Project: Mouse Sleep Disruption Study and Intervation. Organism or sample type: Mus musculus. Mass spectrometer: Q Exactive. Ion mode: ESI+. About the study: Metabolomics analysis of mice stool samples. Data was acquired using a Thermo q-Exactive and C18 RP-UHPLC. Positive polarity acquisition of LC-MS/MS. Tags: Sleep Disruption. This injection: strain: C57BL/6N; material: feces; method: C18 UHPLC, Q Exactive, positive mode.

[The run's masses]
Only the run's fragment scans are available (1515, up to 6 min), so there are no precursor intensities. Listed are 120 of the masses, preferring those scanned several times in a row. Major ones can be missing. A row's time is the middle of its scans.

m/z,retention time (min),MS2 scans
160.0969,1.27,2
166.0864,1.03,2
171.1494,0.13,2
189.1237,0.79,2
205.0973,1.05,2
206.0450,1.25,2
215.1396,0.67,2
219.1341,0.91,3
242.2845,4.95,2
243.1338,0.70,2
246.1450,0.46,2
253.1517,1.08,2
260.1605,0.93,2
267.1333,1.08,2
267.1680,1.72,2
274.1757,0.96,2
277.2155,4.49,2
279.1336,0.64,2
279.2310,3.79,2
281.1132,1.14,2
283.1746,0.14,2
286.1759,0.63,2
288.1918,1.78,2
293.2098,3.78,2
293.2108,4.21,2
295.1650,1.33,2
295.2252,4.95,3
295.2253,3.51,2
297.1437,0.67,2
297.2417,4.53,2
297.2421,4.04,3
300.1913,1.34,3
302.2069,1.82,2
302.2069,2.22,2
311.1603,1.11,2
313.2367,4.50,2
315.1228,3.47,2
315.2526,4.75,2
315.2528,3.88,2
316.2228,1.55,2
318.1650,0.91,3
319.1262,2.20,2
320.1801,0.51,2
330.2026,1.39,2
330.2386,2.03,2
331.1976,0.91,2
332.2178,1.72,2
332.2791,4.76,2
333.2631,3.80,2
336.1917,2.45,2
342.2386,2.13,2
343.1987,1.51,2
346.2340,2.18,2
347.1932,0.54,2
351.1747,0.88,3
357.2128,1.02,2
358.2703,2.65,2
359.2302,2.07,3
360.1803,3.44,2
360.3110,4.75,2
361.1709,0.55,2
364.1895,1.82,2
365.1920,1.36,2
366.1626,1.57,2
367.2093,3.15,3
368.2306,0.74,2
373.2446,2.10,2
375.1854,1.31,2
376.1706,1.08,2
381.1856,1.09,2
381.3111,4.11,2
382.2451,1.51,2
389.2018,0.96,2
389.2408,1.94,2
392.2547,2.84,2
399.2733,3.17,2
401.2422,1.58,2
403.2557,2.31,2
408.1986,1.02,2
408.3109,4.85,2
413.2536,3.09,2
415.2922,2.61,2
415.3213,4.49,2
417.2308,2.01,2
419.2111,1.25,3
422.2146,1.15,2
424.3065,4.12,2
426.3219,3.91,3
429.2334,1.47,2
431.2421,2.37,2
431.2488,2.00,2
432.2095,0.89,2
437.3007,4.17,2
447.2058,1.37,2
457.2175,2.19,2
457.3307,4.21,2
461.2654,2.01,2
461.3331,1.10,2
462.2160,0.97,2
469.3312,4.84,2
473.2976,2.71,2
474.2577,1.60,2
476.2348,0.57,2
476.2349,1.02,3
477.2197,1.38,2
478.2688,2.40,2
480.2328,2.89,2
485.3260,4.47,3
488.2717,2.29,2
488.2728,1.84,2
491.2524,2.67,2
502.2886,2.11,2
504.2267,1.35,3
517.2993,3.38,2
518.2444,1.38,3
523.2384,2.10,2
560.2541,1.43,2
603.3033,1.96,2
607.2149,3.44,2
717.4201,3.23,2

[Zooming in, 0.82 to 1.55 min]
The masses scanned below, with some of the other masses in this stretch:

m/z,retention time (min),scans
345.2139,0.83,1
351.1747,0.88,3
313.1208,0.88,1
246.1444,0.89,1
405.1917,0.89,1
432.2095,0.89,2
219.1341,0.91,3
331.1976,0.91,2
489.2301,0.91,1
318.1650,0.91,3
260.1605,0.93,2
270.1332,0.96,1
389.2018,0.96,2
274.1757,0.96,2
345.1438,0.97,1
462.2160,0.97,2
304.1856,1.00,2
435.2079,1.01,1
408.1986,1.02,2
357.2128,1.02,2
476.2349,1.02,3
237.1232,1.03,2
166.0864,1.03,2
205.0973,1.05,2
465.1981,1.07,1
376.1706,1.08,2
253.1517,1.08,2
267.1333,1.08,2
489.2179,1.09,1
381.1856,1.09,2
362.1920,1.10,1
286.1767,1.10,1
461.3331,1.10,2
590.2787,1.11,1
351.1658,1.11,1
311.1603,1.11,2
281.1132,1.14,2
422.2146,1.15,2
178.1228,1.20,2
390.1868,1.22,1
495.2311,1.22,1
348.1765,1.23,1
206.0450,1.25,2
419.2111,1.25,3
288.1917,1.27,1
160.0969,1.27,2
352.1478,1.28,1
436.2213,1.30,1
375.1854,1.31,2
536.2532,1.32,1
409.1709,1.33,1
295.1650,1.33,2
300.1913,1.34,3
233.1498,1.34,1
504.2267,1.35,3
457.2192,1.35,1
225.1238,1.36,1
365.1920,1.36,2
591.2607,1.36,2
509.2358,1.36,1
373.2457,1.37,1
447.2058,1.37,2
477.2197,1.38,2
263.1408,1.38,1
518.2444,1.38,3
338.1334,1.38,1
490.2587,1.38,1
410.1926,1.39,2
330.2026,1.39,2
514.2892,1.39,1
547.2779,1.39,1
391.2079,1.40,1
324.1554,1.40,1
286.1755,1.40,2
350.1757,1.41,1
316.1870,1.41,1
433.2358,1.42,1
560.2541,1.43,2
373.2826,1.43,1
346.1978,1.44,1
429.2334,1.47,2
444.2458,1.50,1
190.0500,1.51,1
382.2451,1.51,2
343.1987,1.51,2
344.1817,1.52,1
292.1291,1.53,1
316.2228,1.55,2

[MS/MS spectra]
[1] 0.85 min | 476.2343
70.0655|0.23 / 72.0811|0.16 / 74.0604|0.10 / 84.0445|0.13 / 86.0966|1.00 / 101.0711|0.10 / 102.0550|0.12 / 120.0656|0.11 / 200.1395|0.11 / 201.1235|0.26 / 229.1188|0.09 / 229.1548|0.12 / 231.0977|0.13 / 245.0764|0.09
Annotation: Tentative composition C19H34N5O9+. A better scan would help confirm this.
Peak formulas, by exact mass: 70.0655: C4H8N+ | 72.0811: C4H10N+ | 74.0604: C3H8NO+ | 84.0445: C4H6NO+ | 86.0966: C5H12N+ | 101.0711: C4H9N2O+ | 102.0550: C4H8NO2+ | 200.1395: C9H18N3O2+ | 201.1235: C9H17N2O3+ | 229.1188: C10H17N2O4+ | 229.1548: C11H21N2O3+ | 231.0977: C9H15N2O5+ | 245.0764: C9H13N2O6+

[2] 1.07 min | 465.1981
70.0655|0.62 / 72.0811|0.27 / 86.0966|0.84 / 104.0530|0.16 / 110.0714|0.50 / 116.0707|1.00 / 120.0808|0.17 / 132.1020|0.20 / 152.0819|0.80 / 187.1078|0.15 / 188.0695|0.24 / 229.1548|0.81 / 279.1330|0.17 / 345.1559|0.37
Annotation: Ion C21H29N4O8+, likely [M+H]+ of C21H28N4O8; structure open. Likely class: Carboxylic acids and derivatives.
Peak formulas, by exact mass: 70.0655: C4H8N+ | 72.0811: C4H10N+ | 86.0966: C5H12N+ | 110.0714: C5H8N3+ | 116.0707: C5H10NO2+ | 132.1020: C6H14NO2+ | 152.0819: C7H10N3O+ | 187.1078: C8H15N2O3+ | 188.0695: C9H8N4O+• | 229.1548: C11H21N2O3+ | 279.1330: C14H19N2O4+

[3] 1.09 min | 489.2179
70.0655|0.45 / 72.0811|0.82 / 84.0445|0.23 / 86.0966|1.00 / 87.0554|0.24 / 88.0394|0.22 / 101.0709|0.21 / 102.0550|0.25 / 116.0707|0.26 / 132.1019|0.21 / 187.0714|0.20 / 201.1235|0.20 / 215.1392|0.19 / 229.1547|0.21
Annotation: Fragments with one fitting formula: 116.0707 C5H10NO2+, 102.0550 C4H8NO2+, 101.0709 C4H9N2O+, 88.0394 C3H6NO2+, 87.0554 C3H7N2O+, 86.0966 C5H12N+, 84.0445 C4H6NO+, 72.0811 C4H10N+, 70.0655 C4H8N+. No formula scored well. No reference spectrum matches.

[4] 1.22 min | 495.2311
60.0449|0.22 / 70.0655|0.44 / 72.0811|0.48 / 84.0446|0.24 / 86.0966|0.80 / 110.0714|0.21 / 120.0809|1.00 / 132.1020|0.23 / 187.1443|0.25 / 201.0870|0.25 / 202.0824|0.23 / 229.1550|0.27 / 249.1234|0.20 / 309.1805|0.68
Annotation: Tentative composition C19H35N4O11+. This ion alone may not settle the call.
Peak formulas, by exact mass: 60.0449: C2H6NO+ | 70.0655: C4H8N+ | 72.0811: C4H10N+ | 84.0446: C4H6NO+ | 86.0966: C5H12N+ | 110.0714: C5H8N3+ | 132.1020: C6H14NO2+ | 187.1443: C9H19N2O2+ | 201.0870: C8H13N2O4+ | 202.0824: C7H12N3O4+ | 229.1550: C11H21N2O3+ | 249.1234: C13H17N2O3+ | 309.1805: C16H25N2O4+

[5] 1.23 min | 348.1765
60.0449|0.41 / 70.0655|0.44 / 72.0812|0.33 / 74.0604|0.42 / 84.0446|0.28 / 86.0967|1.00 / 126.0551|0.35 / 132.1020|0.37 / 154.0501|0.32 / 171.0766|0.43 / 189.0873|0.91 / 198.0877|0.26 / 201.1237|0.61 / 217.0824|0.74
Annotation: Tentatively Ser-Glu-Ile, CCC(C)C(NC(=O)C(CCC(=O)O)NC(=O)C(N)CO)C(=O)O or a related isomer (C14H25N3O7, [M+H]+).
Peak formulas, by exact mass: 60.0449: C2H6NO+ | 70.0655: C4H8N+ | 72.0812: C4H10N+ | 74.0604: C3H8NO+ | 84.0446: C4H6NO+ | 86.0967: C5H12N+ | 126.0551: C6H8NO2+ | 132.1020: C6H14NO2+ | 154.0501: C7H8NO3+ | 171.0766: C7H11N2O3+ | 189.0873: C7H13N2O4+ | 198.0877: C8H12N3O3+ | 201.1237: C9H17N2O3+ | 217.0824: C8H13N2O5+
Chance of each structure for C14H25N3O7 [M+H]+: Ser-Glu-Ile, CCC(C)C(NC(=O)C(CCC(=O)O)NC(=O)C(N)CO)C(=O)O: 12% | Ser-Glu-Leu, CC(C)CC(NC(=O)C(CCC(=O)O)NC(=O)C(N)CO)C(=O)O: 12% | other: 76%

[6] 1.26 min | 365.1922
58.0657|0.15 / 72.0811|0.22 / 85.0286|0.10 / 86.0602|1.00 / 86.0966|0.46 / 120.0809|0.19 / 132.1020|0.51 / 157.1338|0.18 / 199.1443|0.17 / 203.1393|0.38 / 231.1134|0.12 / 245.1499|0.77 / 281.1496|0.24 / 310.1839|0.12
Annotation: Tentative composition C15H29N2O8+. This spectrum alone may not be enough to confirm it.
Peak formulas, by exact mass: 58.0657: C3H8N+ | 72.0811: C4H10N+ | 85.0286: C4H5O2+ | 86.0602: C4H8NO+ | 86.0966: C5H12N+ | 132.1020: C6H14NO2+ | 157.1338: C8H17N2O+ | 199.1443: C10H19N2O2+ | 203.1393: C9H19N2O3+ | 231.1134: C13H15N2O2+ | 245.1499: C11H21N2O4+ | 281.1496: C14H21N2O4+

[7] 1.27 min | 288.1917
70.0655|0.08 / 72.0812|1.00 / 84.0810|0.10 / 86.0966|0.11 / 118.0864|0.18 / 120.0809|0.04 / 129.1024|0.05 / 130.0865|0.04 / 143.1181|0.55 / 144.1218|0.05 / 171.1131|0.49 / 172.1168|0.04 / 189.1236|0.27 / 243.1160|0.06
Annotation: Tentatively Val-Ala-Val, CC(NC(=O)C(N)C(C)C)C(=O)NC(C(=O)O)C(C)C or a related isomer (C13H25N3O4, [M+H]+). Likely class: Polypeptides.
Peak formulas, by exact mass: 70.0655: C4H8N+ | 72.0812: C4H10N+ | 84.0810: C5H10N+ | 86.0966: C5H12N+ | 118.0864: C5H12NO2+ | 129.1024: C6H13N2O+ | 143.1181: C7H15N2O+ | 171.1131: C8H15N2O2+ | 189.1236: C8H17N2O3+

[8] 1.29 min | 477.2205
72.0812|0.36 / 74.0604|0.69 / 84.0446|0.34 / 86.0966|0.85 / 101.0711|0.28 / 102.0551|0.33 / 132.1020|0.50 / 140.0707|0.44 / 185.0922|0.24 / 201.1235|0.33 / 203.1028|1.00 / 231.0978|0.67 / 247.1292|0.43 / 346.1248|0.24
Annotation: Ion C19H33N4O10+, likely [M+H]+ of C19H32N4O10; structure open.
Peak formulas, by exact mass: 72.0812: C4H10N+ | 74.0604: C3H8NO+ | 84.0446: C4H6NO+ | 86.0966: C5H12N+ | 101.0711: C4H9N2O+ | 102.0551: C4H8NO2+ | 132.1020: C6H14NO2+ | 140.0707: C7H10NO2+ | 185.0922: C8H13N2O3+ | 201.1235: C9H17N2O3+ | 203.1028: C8H15N2O4+ | 231.0978: C9H15N2O5+ | 247.1292: C10H19N2O5+ | 346.1248: C13H20N3O8+

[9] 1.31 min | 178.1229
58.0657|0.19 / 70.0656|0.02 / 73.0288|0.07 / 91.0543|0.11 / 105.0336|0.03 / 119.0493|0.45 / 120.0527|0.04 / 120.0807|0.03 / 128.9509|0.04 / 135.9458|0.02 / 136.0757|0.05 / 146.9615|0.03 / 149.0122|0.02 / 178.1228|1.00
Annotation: Likely trimethyl(phenacyl)azanium, C[N+](C)(C)CC(=O)c1ccccc1 (C11H16NO, [M]+).
Peak formulas, by exact mass: 58.0657: C3H8N+ dimethyliminium | 70.0656: C4H8N+ | 91.0543: C7H7+ | 105.0336: C7H5O+ benzoyl | 119.0493: C8H7O+ | 136.0757: C8H10NO+ | 178.1228: C11H16NO+ precursor
Chance of each structure for C11H16NO [M]+: trimethyl(phenacyl)azanium, C[N+](C)(C)CC(=O)c1ccccc1: 75% | other: 25%

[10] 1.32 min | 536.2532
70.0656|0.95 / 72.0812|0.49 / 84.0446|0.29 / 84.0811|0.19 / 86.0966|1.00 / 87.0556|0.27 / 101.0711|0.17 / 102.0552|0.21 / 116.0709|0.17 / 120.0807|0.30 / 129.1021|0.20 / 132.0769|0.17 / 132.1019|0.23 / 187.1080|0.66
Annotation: Tentative composition C21H38N5O11+. This ion alone may not settle the call.
Peak formulas, by exact mass: 70.0656: C4H8N+ | 72.0812: C4H10N+ | 84.0446: C4H6NO+ | 84.0811: C5H10N+ | 86.0966: C5H12N+ | 87.0556: C3H7N2O+ | 101.0711: C4H9N2O+ | 102.0552: C4H8NO2+ | 116.0709: C5H10NO2+ | 129.1021: C6H13N2O+ | 132.0769: C4H10N3O2+ | 132.1019: C6H14NO2+ | 187.1080: C8H15N2O3+

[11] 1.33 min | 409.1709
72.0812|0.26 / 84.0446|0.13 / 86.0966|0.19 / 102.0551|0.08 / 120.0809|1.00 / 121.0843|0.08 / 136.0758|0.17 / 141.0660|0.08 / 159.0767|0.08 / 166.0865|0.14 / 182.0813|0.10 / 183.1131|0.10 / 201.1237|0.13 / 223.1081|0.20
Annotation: Ion C18H25N4O7+, likely [M+H]+ of C18H24N4O7; structure open.
Peak formulas, by exact mass: 72.0812: C4H10N+ | 84.0446: C4H6NO+ | 86.0966: C5H12N+ | 102.0551: C4H8NO2+ | 136.0758: C8H10NO+ | 141.0660: C6H9N2O2+ | 159.0767: C6H11N2O3+ | 166.0865: C9H12NO2+ | 182.0813: C9H12NO3+ | 183.1131: C9H15N2O2+ | 201.1237: C9H17N2O3+ | 223.1081: C11H15N2O3+

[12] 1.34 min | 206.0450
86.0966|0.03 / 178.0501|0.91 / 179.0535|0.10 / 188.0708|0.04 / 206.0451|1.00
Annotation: Likely xanthurenic acid, O=C(O)c1cc(O)c2cccc(O)c2n1 (C10H7NO4, [M+H]+). Likely class: Quinolines and derivatives.
Peak formulas, by exact mass: 178.0501: C9H8NO3+ | 206.0451: C10H8NO4+ precursor
Chance of each structure for C10H7NO4 [M+H]+: xanthurenic acid, O=C(O)c1cc(O)c2cccc(O)c2n1: 73% | other: 27%

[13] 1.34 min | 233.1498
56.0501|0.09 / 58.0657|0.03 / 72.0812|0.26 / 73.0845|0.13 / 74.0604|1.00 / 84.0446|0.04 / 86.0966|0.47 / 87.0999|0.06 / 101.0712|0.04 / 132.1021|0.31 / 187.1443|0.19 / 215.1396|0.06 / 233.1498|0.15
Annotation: Ion C10H21N2O4+, likely [M+H]+ of C10H20N2O4; structure open. Likely class: Carboxylic acids and derivatives.
Peak formulas, by exact mass: 56.0501: C3H6N+ | 72.0812: C4H10N+ | 74.0604: C3H8NO+ | 86.0966: C5H12N+ | 132.1021: C6H14NO2+ | 187.1443: C9H19N2O2+ | 215.1396: C10H19N2O3+ | 233.1498: C10H21N2O4+ precursor

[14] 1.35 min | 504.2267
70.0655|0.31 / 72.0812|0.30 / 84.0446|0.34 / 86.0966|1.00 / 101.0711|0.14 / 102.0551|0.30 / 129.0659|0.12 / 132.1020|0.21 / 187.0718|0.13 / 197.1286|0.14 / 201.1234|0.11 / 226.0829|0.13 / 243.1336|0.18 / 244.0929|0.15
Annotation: Tentative composition C20H34N5O10+. A better scan would help confirm this.
Peak formulas, by exact mass: 70.0655: C4H8N+ | 72.0812: C4H10N+ | 84.0446: C4H6NO+ | 86.0966: C5H12N+ | 101.0711: C4H9N2O+ | 102.0551: C4H8NO2+ | 129.0659: C5H9N2O2+ | 132.1020: C6H14NO2+ | 187.0718: C7H11N2O4+ | 197.1286: C10H17N2O2+ | 201.1234: C9H17N2O3+ | 226.0829: C9H12N3O4+ | 243.1336: C11H19N2O4+ | 244.0929: C9H14N3O5+

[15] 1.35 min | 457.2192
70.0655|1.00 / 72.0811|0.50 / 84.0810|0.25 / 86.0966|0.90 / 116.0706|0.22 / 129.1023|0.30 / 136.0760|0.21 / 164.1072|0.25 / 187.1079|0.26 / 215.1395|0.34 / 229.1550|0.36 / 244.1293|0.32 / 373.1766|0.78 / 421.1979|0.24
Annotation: Tentative composition C21H33N2O9+. A better scan would help confirm this.
Peak formulas, by exact mass: 70.0655: C4H8N+ | 72.0811: C4H10N+ | 84.0810: C5H10N+ | 86.0966: C5H12N+ | 116.0706: C5H10NO2+ | 129.1023: C6H13N2O+ | 136.0760: C8H10NO+ | 164.1072: C10H14NO+ | 187.1079: C8H15N2O3+ | 215.1395: C10H19N2O3+ | 229.1550: C11H21N2O3+ | 373.1766: C20H25N2O5+ | 421.1979: C21H29N2O7+

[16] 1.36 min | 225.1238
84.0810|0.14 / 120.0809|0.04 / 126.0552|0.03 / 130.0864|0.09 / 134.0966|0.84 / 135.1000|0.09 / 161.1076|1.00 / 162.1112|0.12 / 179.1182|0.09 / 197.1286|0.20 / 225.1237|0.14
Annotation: Ion C11H17N2O3+, likely [M+H]+ of C11H16N2O3; structure open. Likely class: Carboxylic acids and derivatives.
Peak formulas, by exact mass: 84.0810: C5H10N+ | 130.0864: C6H12NO2+ | 134.0966: C9H12N+ | 161.1076: C10H13N2+ | 179.1182: C10H15N2O+ | 197.1286: C10H17N2O2+ | 225.1237: C11H17N2O3+ precursor
Chance of each structure for C11H16N2O3 [M+H]+: 2-amino-6-(2-formylpyrrol-1-yl)hexanoic acid, NC(CCCCn1cccc1C=O)C(=O)O: 20% | O=CNC(CCCCn1cccc1)C(=O)O (in silico): 5% | other: 75%

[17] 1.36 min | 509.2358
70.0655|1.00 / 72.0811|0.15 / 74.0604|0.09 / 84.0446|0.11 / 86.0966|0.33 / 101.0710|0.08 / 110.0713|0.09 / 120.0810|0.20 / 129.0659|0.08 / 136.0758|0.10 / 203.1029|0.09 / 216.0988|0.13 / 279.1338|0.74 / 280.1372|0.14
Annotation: Fragments with one fitting formula: 129.0659 C5H9N2O2+, 101.0710 C4H9N2O+, 86.0966 C5H12N+, 84.0446 C4H6NO+, 74.0604 C3H8NO+, 72.0811 C4H10N+, 70.0655 C4H8N+. No formula scored well. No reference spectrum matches.

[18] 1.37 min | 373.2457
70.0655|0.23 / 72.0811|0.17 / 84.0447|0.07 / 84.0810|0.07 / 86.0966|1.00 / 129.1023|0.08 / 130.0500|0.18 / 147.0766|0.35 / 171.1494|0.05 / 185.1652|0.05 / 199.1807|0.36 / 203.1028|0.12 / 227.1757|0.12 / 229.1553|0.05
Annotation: Tentatively Ile-Ile-Gln, CCC(C)C(N)C(=O)NC(C(=O)NC(CCC(N)=O)C(=O)O)C(C)CC or a related isomer (C17H32N4O5, [M+H]+).
Peak formulas, by exact mass: 70.0655: C4H8N+ | 72.0811: C4H10N+ | 84.0447: C4H6NO+ | 84.0810: C5H10N+ | 86.0966: C5H12N+ | 129.1023: C6H13N2O+ | 130.0500: C5H8NO3+ | 147.0766: C5H11N2O3+ | 171.1494: C9H19N2O+ | 185.1652: C10H21N2O+ | 199.1807: C11H23N2O+ | 203.1028: C8H15N2O4+ | 227.1757: C12H23N2O2+ | 229.1553: C11H21N2O3+
Chance of each structure for C17H32N4O5 [M+H]+: Ile-Ile-Gln, CCC(C)C(N)C(=O)NC(C(=O)NC(CCC(N)=O)C(=O)O)C(C)CC: 12% | Ile-Leu-Gln, CCC(C)C(N)C(=O)NC(CC(C)C)C(=O)NC(CCC(N)=O)C(=O)O: 4% | Leu-Leu-Gln, CC(C)CC(N)C(=O)NC(CC(C)C)C(=O)NC(CCC(N)=O)C(=O)O: 3% | other: 81%

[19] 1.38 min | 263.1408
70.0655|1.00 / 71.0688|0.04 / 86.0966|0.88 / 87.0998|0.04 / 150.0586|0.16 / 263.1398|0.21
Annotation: Ion C11H23N2O3S+, likely [M+H]+ of C11H22N2O3S; structure open. Likely class: Carboxylic acids and derivatives.
Peak formulas, by exact mass: 70.0655: C4H8N+ | 86.0966: C5H12N+ | 150.0586: C5H12NO2S+ | 263.1398: C11H23N2O3S+ precursor
Chance of each structure for C11H22N2O3S [M+H]+: Leu-met, CSCCC(NC(=O)C(N)CC(C)C)C(=O)O: 17% | H-Ile-Met-OH, CCC(C)C(N)C(=O)NC(CCSC)C(=O)O: 7% | other: 76%

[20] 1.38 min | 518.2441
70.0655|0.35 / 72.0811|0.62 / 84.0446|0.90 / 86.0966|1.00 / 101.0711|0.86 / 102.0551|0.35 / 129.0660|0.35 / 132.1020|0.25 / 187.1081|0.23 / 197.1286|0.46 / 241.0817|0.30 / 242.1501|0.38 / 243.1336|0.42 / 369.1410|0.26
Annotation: Ion C21H36N5O10+, likely [M+H]+ of C21H35N5O10; structure open.
Peak formulas, by exact mass: 70.0655: C4H8N+ | 72.0811: C4H10N+ | 84.0446: C4H6NO+ | 86.0966: C5H12N+ | 101.0711: C4H9N2O+ | 102.0551: C4H8NO2+ | 129.0660: C5H9N2O2+ | 132.1020: C6H14NO2+ | 187.1081: C8H15N2O3+ | 197.1286: C10H17N2O2+ | 241.0817: C10H13N2O5+ | 242.1501: C11H20N3O3+ | 243.1336: C11H19N2O4+ | 369.1410: C15H21N4O7+

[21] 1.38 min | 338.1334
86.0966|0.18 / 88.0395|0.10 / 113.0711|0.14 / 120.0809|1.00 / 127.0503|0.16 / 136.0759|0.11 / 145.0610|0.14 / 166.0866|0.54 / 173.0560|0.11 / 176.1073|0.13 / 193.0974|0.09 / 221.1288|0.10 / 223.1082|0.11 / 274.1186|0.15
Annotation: Likely Gly-Asp-Phe, NCC(=O)NC(CC(=O)O)C(=O)NC(Cc1ccccc1)C(=O)O or a close isomer (C15H19N3O6, [M+H]+). Likely class: Carboxylic acids and derivatives.
Peak formulas, by exact mass: 86.0966: C5H12N+ | 88.0395: C3H6NO2+ | 113.0711: C5H9N2O+ | 127.0503: C5H7N2O2+ | 136.0759: C8H10NO+ | 145.0610: C5H9N2O3+ | 166.0866: C9H12NO2+ | 173.0560: C6H9N2O4+ | 176.1073: C11H14NO+ | 193.0974: C10H13N2O2+ | 221.1288: C12H17N2O2+ | 223.1082: C11H15N2O3+ | 274.1186: C14H16N3O3+

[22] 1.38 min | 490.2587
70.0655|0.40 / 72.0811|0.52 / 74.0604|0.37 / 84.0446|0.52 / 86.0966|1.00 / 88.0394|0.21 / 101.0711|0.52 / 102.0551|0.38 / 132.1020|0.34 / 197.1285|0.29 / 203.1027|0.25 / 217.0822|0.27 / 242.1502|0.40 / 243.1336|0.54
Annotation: Fragments with one fitting formula: 102.0551 C4H8NO2+, 101.0711 C4H9N2O+, 88.0394 C3H6NO2+, 86.0966 C5H12N+, 84.0446 C4H6NO+, 74.0604 C3H8NO+, 72.0811 C4H10N+, 70.0655 C4H8N+. Ranked ion formulas (unconfirmed): C22H40N3O7S+, score 0.12. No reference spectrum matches.

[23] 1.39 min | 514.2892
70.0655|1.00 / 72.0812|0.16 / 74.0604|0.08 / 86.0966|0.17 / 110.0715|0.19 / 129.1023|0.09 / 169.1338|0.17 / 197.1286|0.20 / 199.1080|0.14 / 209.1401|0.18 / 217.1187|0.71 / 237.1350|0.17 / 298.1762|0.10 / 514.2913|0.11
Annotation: Ion C23H40N5O8+, likely [M+H]+ of C23H39N5O8; structure open. A better scan would help confirm this.
Peak formulas, by exact mass: 70.0655: C4H8N+ | 72.0812: C4H10N+ | 74.0604: C3H8NO+ | 86.0966: C5H12N+ | 110.0715: C5H8N3+ | 129.1023: C6H13N2O+ | 169.1338: C9H17N2O+ | 197.1286: C10H17N2O2+ | 199.1080: C9H15N2O3+ | 209.1401: C10H17N4O+ | 217.1187: C9H17N2O4+ | 237.1350: C11H17N4O2+ | 298.1762: C14H24N3O4+ | 514.2913: C23H40N5O8+ precursor
Chance of each structure for C23H39N5O8 [M+H]+: CC(C)C(N)C(=O)N1CCCC1C(=O)NC(C(=O)N1CCCC1C(=O)NC(C(=O)O)C(C)O)C(C)O (in silico): 15% | other: 85%

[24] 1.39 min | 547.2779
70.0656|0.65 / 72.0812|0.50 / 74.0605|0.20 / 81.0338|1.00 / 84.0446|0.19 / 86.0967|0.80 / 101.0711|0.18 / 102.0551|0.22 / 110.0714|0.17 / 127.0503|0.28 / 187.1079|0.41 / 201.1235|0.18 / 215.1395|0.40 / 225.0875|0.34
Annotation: Fragments with one fitting formula: 127.0503 C5H7N2O2+, 102.0551 C4H8NO2+, 101.0711 C4H9N2O+, 86.0967 C5H12N+, 84.0446 C4H6NO+, 81.0338 C5H5O+, 74.0605 C3H8NO+, 72.0812 C4H10N+, 70.0656 C4H8N+. No formula scored well. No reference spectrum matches.

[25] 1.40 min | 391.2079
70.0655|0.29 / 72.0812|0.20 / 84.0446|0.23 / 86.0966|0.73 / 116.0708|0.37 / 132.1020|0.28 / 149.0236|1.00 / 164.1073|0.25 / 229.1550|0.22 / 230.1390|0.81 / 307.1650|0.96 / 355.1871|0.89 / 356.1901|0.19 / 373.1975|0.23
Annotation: Ion C17H31N2O8+, likely [M+H]+ of C17H30N2O8; structure open. Likely class: Carboxylic acids and derivatives. A better scan would help confirm this.
Peak formulas, by exact mass: 70.0655: C4H8N+ | 72.0812: C4H10N+ | 84.0446: C4H6NO+ | 86.0966: C5H12N+ | 116.0708: C5H10NO2+ | 132.1020: C6H14NO2+ | 149.0236: C8H5O3+ | 164.1073: C10H14NO+ | 229.1550: C11H21N2O3+ | 230.1390: C11H20NO4+ | 307.1650: C16H23N2O4+ | 355.1871: C17H27N2O6+ | 373.1975: C17H29N2O7+
Chance of each structure for C17H30N2O8 [M+H]+: CC(C)CC(NCC(=O)C(O)C(O)C(O)CO)C(=O)N1CCCC1C(=O)O (in silico): 12% | other: 88%

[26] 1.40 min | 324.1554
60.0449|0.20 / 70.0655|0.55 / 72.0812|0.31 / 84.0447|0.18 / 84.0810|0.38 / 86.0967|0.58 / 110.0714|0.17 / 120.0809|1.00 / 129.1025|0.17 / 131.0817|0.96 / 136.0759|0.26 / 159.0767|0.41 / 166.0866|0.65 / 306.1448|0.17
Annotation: Tentatively Gly-Thr-Phe, CC(O)C(NC(=O)CN)C(=O)NC(Cc1ccccc1)C(=O)O or a related isomer (C15H21N3O5, [M+H]+).
Peak formulas, by exact mass: 60.0449: C2H6NO+ | 70.0655: C4H8N+ | 72.0812: C4H10N+ | 84.0447: C4H6NO+ | 84.0810: C5H10N+ | 86.0967: C5H12N+ | 110.0714: C5H8N3+ | 129.1025: C6H13N2O+ | 131.0817: C5H11N2O2+ | 136.0759: C8H10NO+ | 159.0767: C6H11N2O3+ | 166.0866: C9H12NO2+ | 306.1448: C15H20N3O4+

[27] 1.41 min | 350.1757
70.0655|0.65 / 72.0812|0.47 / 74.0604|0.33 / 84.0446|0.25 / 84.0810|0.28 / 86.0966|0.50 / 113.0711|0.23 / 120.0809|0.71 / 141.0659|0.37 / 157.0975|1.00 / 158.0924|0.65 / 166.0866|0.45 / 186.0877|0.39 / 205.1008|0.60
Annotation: Tentative composition C14H28N3O5S+. A better scan would help confirm this.
Peak formulas, by exact mass: 70.0655: C4H8N+ | 72.0812: C4H10N+ | 74.0604: C3H8NO+ | 84.0446: C4H6NO+ | 84.0810: C5H10N+ | 86.0966: C5H12N+ | 113.0711: C5H9N2O+ | 141.0659: C6H9N2O2+ | 157.0975: C7H13N2O2+ | 158.0924: C6H12N3O2+ | 166.0866: C9H12NO2+ | 186.0877: C7H12N3O3+ | 205.1008: C8H17N2O2S+
Chance of each structure for C14H27N3O5S [M+H]+: Val-Thr-Met, CSCCC(NC(=O)C(NC(=O)C(N)C(C)C)C(C)O)C(=O)O: 11% | other: 89%

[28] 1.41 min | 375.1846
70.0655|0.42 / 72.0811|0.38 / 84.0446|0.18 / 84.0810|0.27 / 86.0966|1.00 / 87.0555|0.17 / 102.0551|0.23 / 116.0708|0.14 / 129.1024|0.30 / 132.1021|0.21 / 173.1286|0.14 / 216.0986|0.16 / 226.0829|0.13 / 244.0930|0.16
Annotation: Ion C15H27N4O7+, likely [M+H]+ of C15H26N4O7; structure open.
Peak formulas, by exact mass: 70.0655: C4H8N+ | 72.0811: C4H10N+ | 84.0446: C4H6NO+ | 84.0810: C5H10N+ | 86.0966: C5H12N+ | 87.0555: C3H7N2O+ | 102.0551: C4H8NO2+ | 116.0708: C5H10NO2+ | 129.1024: C6H13N2O+ | 132.1021: C6H14NO2+ | 173.1286: C8H17N2O2+ | 216.0986: C8H14N3O4+ | 226.0829: C9H12N3O4+ | 244.0930: C9H14N3O5+
Chance of each structure for C15H26N4O7 [M+H]+: Gln-Asp-Ile, CCC(C)C(NC(=O)C(CC(=O)O)NC(=O)C(N)CCC(N)=O)C(=O)O: 7% | Asn-Glu-Ile, CCC(C)C(NC(=O)C(CCC(=O)O)NC(=O)C(N)CC(N)=O)C(=O)O: 3% | other: 90%

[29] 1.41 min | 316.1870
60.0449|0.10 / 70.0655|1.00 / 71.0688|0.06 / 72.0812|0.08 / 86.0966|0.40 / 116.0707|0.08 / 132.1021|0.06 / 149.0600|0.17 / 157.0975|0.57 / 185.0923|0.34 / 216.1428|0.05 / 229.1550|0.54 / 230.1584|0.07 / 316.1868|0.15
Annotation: Tentatively Ser-Pro-Ile, CCC(C)C(NC(=O)C1CCCN1C(=O)C(N)CO)C(=O)O or a related isomer (C14H25N3O5, [M+H]+).
Peak formulas, by exact mass: 60.0449: C2H6NO+ | 70.0655: C4H8N+ | 72.0812: C4H10N+ | 86.0966: C5H12N+ | 116.0707: C5H10NO2+ | 132.1021: C6H14NO2+ | 149.0600: C9H9O2+ | 157.0975: C7H13N2O2+ | 185.0923: C8H13N2O3+ | 229.1550: C11H21N2O3+ | 316.1868: C14H26N3O5+ precursor

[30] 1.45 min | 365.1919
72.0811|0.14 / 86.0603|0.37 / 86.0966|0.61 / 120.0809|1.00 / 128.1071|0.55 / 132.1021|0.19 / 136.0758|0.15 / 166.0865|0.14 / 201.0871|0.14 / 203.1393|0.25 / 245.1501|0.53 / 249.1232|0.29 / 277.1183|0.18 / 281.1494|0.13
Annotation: Tentative composition C15H29N2O8+. This spectrum alone may not be enough to confirm it.
Peak formulas, by exact mass: 72.0811: C4H10N+ | 86.0603: C4H8NO+ | 86.0966: C5H12N+ | 128.1071: C7H14NO+ | 132.1021: C6H14NO2+ | 136.0758: C8H10NO+ | 166.0865: C9H12NO2+ | 201.0871: C8H13N2O4+ | 203.1393: C9H19N2O3+ | 245.1501: C11H21N2O4+ | 249.1232: C13H17N2O3+ | 277.1183: C14H17N2O4+ | 281.1494: C14H21N2O4+

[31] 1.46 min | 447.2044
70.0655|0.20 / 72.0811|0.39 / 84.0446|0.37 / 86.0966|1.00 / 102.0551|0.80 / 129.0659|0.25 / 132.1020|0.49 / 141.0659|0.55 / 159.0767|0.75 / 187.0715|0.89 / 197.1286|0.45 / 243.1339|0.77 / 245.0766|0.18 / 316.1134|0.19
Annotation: Fragments with one fitting formula: 141.0659 C6H9N2O2+, 129.0659 C5H9N2O2+, 102.0551 C4H8NO2+, 86.0966 C5H12N+, 84.0446 C4H6NO+, 72.0811 C4H10N+, 70.0655 C4H8N+. No formula scored well. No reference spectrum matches.

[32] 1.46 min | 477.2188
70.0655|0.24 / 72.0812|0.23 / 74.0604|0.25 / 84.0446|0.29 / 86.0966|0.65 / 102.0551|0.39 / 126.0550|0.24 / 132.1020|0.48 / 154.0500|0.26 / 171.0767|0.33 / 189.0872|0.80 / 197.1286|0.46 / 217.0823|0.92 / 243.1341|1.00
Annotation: Tentative composition C19H33N4O10+.
Peak formulas, by exact mass: 70.0655: C4H8N+ | 72.0812: C4H10N+ | 74.0604: C3H8NO+ | 84.0446: C4H6NO+ | 86.0966: C5H12N+ | 102.0551: C4H8NO2+ | 126.0550: C6H8NO2+ | 132.1020: C6H14NO2+ | 154.0500: C7H8NO3+ | 171.0767: C7H11N2O3+ | 189.0872: C7H13N2O4+ | 197.1286: C10H17N2O2+ | 217.0823: C8H13N2O5+ | 243.1341: C11H19N2O4+

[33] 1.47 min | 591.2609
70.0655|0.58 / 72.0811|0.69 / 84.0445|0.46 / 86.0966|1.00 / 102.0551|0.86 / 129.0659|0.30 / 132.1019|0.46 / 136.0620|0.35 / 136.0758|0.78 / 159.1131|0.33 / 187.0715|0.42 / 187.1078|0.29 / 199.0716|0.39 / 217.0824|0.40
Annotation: Fragments with one fitting formula: 129.0659 C5H9N2O2+, 102.0551 C4H8NO2+, 86.0966 C5H12N+, 84.0445 C4H6NO+, 72.0811 C4H10N+, 70.0655 C4H8N+. Ranked ion formulas (unconfirmed): C22H43N2O16+, score 0.26. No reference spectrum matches.

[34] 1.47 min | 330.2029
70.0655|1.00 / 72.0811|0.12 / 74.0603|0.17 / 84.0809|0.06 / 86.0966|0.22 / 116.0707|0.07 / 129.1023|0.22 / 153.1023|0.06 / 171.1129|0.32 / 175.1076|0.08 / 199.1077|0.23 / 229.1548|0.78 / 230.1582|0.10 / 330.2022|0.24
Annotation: Ion C15H28N3O5+, likely [M+H]+ of C15H27N3O5; structure open. Likely class: Carboxylic acids and derivatives.
Peak formulas, by exact mass: 70.0655: C4H8N+ | 72.0811: C4H10N+ | 74.0603: C3H8NO+ | 84.0809: C5H10N+ | 86.0966: C5H12N+ | 116.0707: C5H10NO2+ | 129.1023: C6H13N2O+ | 153.1023: C8H13N2O+ | 171.1129: C8H15N2O2+ | 175.1076: C7H15N2O3+ | 199.1077: C9H15N2O3+ | 229.1548: C11H21N2O3+ | 330.2022: C15H28N3O5+ precursor
Chance of each structure for C15H27N3O5 [M+H]+: Thr-Pro-Ile, CCC(C)C(NC(=O)C1CCCN1C(=O)C(N)C(C)O)C(=O)O: 27% | Thr-Pro-Leu, CC(C)CC(NC(=O)C1CCCN1C(=O)C(N)C(C)O)C(=O)O: 15% | other: 58%

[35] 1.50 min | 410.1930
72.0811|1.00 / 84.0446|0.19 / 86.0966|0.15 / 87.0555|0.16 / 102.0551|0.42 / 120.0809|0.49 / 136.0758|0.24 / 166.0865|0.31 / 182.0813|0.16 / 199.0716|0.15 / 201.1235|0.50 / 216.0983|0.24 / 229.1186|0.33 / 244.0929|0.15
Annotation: Ion C19H28N3O7+, likely [M+H]+ of C19H27N3O7; structure open.
Peak formulas, by exact mass: 72.0811: C4H10N+ | 84.0446: C4H6NO+ | 86.0966: C5H12N+ | 87.0555: C3H7N2O+ | 102.0551: C4H8NO2+ | 136.0758: C8H10NO+ | 166.0865: C9H12NO2+ | 182.0813: C9H12NO3+ | 199.0716: C8H11N2O4+ | 201.1235: C9H17N2O3+ | 216.0983: C8H14N3O4+ | 229.1186: C10H17N2O4+ | 244.0929: C9H14N3O5+
Chance of each structure for C19H27N3O7 [M+H]+: Val-Glu-Tyr, CC(C)C(N)C(=O)NC(CCC(=O)O)C(=O)NC(Cc1ccc(O)cc1)C(=O)O: 15% | Glu-Val-Tyr, CC(C)C(NC(=O)C(N)CCC(=O)O)C(=O)NC(Cc1ccc(O)cc1)C(=O)O: 9% | other: 76%

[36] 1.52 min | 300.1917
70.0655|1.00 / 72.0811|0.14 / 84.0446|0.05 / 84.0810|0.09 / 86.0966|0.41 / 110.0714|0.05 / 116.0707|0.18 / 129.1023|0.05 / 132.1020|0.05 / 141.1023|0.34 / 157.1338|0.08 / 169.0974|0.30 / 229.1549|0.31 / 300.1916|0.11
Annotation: Tentatively Ala-Pro-Ile, CCC(C)C(NC(=O)C1CCCN1C(=O)C(C)N)C(=O)O or a related isomer (C14H25N3O4, [M+H]+). Likely class: Carboxylic acids and derivatives.
Peak formulas, by exact mass: 70.0655: C4H8N+ | 72.0811: C4H10N+ | 84.0446: C4H6NO+ | 84.0810: C5H10N+ | 86.0966: C5H12N+ | 110.0714: C5H8N3+ | 116.0707: C5H10NO2+ | 129.1023: C6H13N2O+ | 132.1020: C6H14NO2+ | 141.1023: C7H13N2O+ | 157.1338: C8H17N2O+ | 169.0974: C8H13N2O2+ | 229.1549: C11H21N2O3+ | 300.1916: C14H26N3O4+ precursor
Chance of each structure for C14H25N3O4 [M+H]+: Ala-Pro-Ile, CCC(C)C(NC(=O)C1CCCN1C(=O)C(C)N)C(=O)O: 10% | Ala-Pro-Leu, CC(C)CC(NC(=O)C1CCCN1C(=O)C(C)N)C(=O)O: 5% | other: 85%

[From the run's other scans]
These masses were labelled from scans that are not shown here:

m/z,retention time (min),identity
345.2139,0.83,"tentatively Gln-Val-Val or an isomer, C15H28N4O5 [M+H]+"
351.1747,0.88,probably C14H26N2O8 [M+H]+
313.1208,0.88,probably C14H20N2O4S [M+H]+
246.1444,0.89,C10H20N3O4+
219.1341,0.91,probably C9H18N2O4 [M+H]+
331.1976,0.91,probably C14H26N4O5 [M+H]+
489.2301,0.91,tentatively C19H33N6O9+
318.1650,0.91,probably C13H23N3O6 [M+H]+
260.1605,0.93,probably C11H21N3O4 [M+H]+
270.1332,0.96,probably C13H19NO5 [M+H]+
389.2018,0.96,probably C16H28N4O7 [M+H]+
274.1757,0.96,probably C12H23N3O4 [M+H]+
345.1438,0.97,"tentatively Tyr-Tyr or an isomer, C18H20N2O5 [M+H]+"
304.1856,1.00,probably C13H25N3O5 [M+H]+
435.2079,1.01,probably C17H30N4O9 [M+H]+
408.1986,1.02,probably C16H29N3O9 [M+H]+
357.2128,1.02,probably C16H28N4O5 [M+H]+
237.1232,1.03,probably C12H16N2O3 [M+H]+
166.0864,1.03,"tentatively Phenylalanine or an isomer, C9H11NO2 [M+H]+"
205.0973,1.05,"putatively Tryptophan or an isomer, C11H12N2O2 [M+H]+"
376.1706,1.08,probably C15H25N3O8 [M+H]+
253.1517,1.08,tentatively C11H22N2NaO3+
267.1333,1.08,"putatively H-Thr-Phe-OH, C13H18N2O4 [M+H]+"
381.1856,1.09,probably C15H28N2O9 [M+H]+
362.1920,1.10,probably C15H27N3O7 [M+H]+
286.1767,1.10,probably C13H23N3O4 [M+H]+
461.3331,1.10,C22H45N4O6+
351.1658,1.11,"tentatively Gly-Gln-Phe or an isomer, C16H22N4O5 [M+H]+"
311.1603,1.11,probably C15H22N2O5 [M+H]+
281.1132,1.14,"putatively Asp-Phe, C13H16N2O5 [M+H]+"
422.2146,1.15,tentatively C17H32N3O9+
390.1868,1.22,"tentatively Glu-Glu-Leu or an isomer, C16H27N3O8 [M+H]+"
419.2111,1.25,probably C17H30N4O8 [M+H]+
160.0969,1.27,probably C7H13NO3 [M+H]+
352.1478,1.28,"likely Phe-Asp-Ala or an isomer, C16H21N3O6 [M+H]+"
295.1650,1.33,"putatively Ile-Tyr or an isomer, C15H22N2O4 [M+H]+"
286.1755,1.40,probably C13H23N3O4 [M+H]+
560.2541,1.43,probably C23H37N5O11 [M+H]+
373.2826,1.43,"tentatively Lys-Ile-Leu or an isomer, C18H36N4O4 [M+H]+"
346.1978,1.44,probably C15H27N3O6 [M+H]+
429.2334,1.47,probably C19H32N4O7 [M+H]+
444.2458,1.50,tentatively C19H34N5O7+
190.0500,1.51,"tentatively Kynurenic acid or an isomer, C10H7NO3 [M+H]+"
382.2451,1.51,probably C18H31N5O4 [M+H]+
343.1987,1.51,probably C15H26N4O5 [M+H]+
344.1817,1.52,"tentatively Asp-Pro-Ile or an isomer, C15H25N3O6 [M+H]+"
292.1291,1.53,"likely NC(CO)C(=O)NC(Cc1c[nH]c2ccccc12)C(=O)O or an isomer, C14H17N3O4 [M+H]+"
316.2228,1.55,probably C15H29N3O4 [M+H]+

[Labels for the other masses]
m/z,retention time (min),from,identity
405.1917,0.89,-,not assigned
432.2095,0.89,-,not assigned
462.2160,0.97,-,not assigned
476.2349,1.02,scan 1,tentatively C19H34N5O9+
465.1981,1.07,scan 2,probably C21H28N4O8 [M+H]+
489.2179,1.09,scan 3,not assigned
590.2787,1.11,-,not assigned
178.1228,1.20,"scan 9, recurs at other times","likely trimethyl(phenacyl)azanium, C11H16NO [M]+ (perhaps background, or a peak's tail)"
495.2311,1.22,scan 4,tentatively C19H35N4O11+
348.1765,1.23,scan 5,"tentatively Ser-Glu-Ile or an isomer, C14H25N3O7 [M+H]+"
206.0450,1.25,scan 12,"likely xanthurenic acid, C10H7NO4 [M+H]+"
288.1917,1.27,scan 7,"tentatively Val-Ala-Val or an isomer, C13H25N3O4 [M+H]+"
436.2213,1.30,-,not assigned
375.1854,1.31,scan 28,probably C15H26N4O7 [M+H]+
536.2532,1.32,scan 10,tentatively C21H38N5O11+
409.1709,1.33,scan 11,probably C18H24N4O7 [M+H]+
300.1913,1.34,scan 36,"tentatively Ala-Pro-Ile or an isomer, C14H25N3O4 [M+H]+"
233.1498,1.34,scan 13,probably C10H20N2O4 [M+H]+
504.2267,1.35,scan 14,tentatively C20H34N5O10+
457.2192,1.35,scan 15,tentatively C21H33N2O9+
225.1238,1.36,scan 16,probably C11H16N2O3 [M+H]+
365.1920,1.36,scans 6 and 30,tentatively C15H29N2O8+
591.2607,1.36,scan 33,not assigned
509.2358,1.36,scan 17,not assigned
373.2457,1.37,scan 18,"tentatively Ile-Ile-Gln or an isomer, C17H32N4O5 [M+H]+"
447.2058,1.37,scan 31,not assigned
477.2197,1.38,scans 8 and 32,probably C19H32N4O10 [M+H]+
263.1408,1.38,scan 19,probably C11H22N2O3S [M+H]+
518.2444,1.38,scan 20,probably C21H35N5O10 [M+H]+
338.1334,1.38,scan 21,"likely Gly-Asp-Phe or an isomer, C15H19N3O6 [M+H]+"
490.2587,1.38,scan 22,not assigned
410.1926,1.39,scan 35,probably C19H27N3O7 [M+H]+
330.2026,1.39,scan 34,probably C15H27N3O5 [M+H]+
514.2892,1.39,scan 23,probably C23H39N5O8 [M+H]+
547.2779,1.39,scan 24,not assigned
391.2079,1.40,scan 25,probably C17H30N2O8 [M+H]+
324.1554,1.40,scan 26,"tentatively Gly-Thr-Phe or an isomer, C15H21N3O5 [M+H]+"
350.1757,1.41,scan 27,tentatively C14H28N3O5S+
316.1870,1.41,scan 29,"tentatively Ser-Pro-Ile or an isomer, C14H25N3O5 [M+H]+"
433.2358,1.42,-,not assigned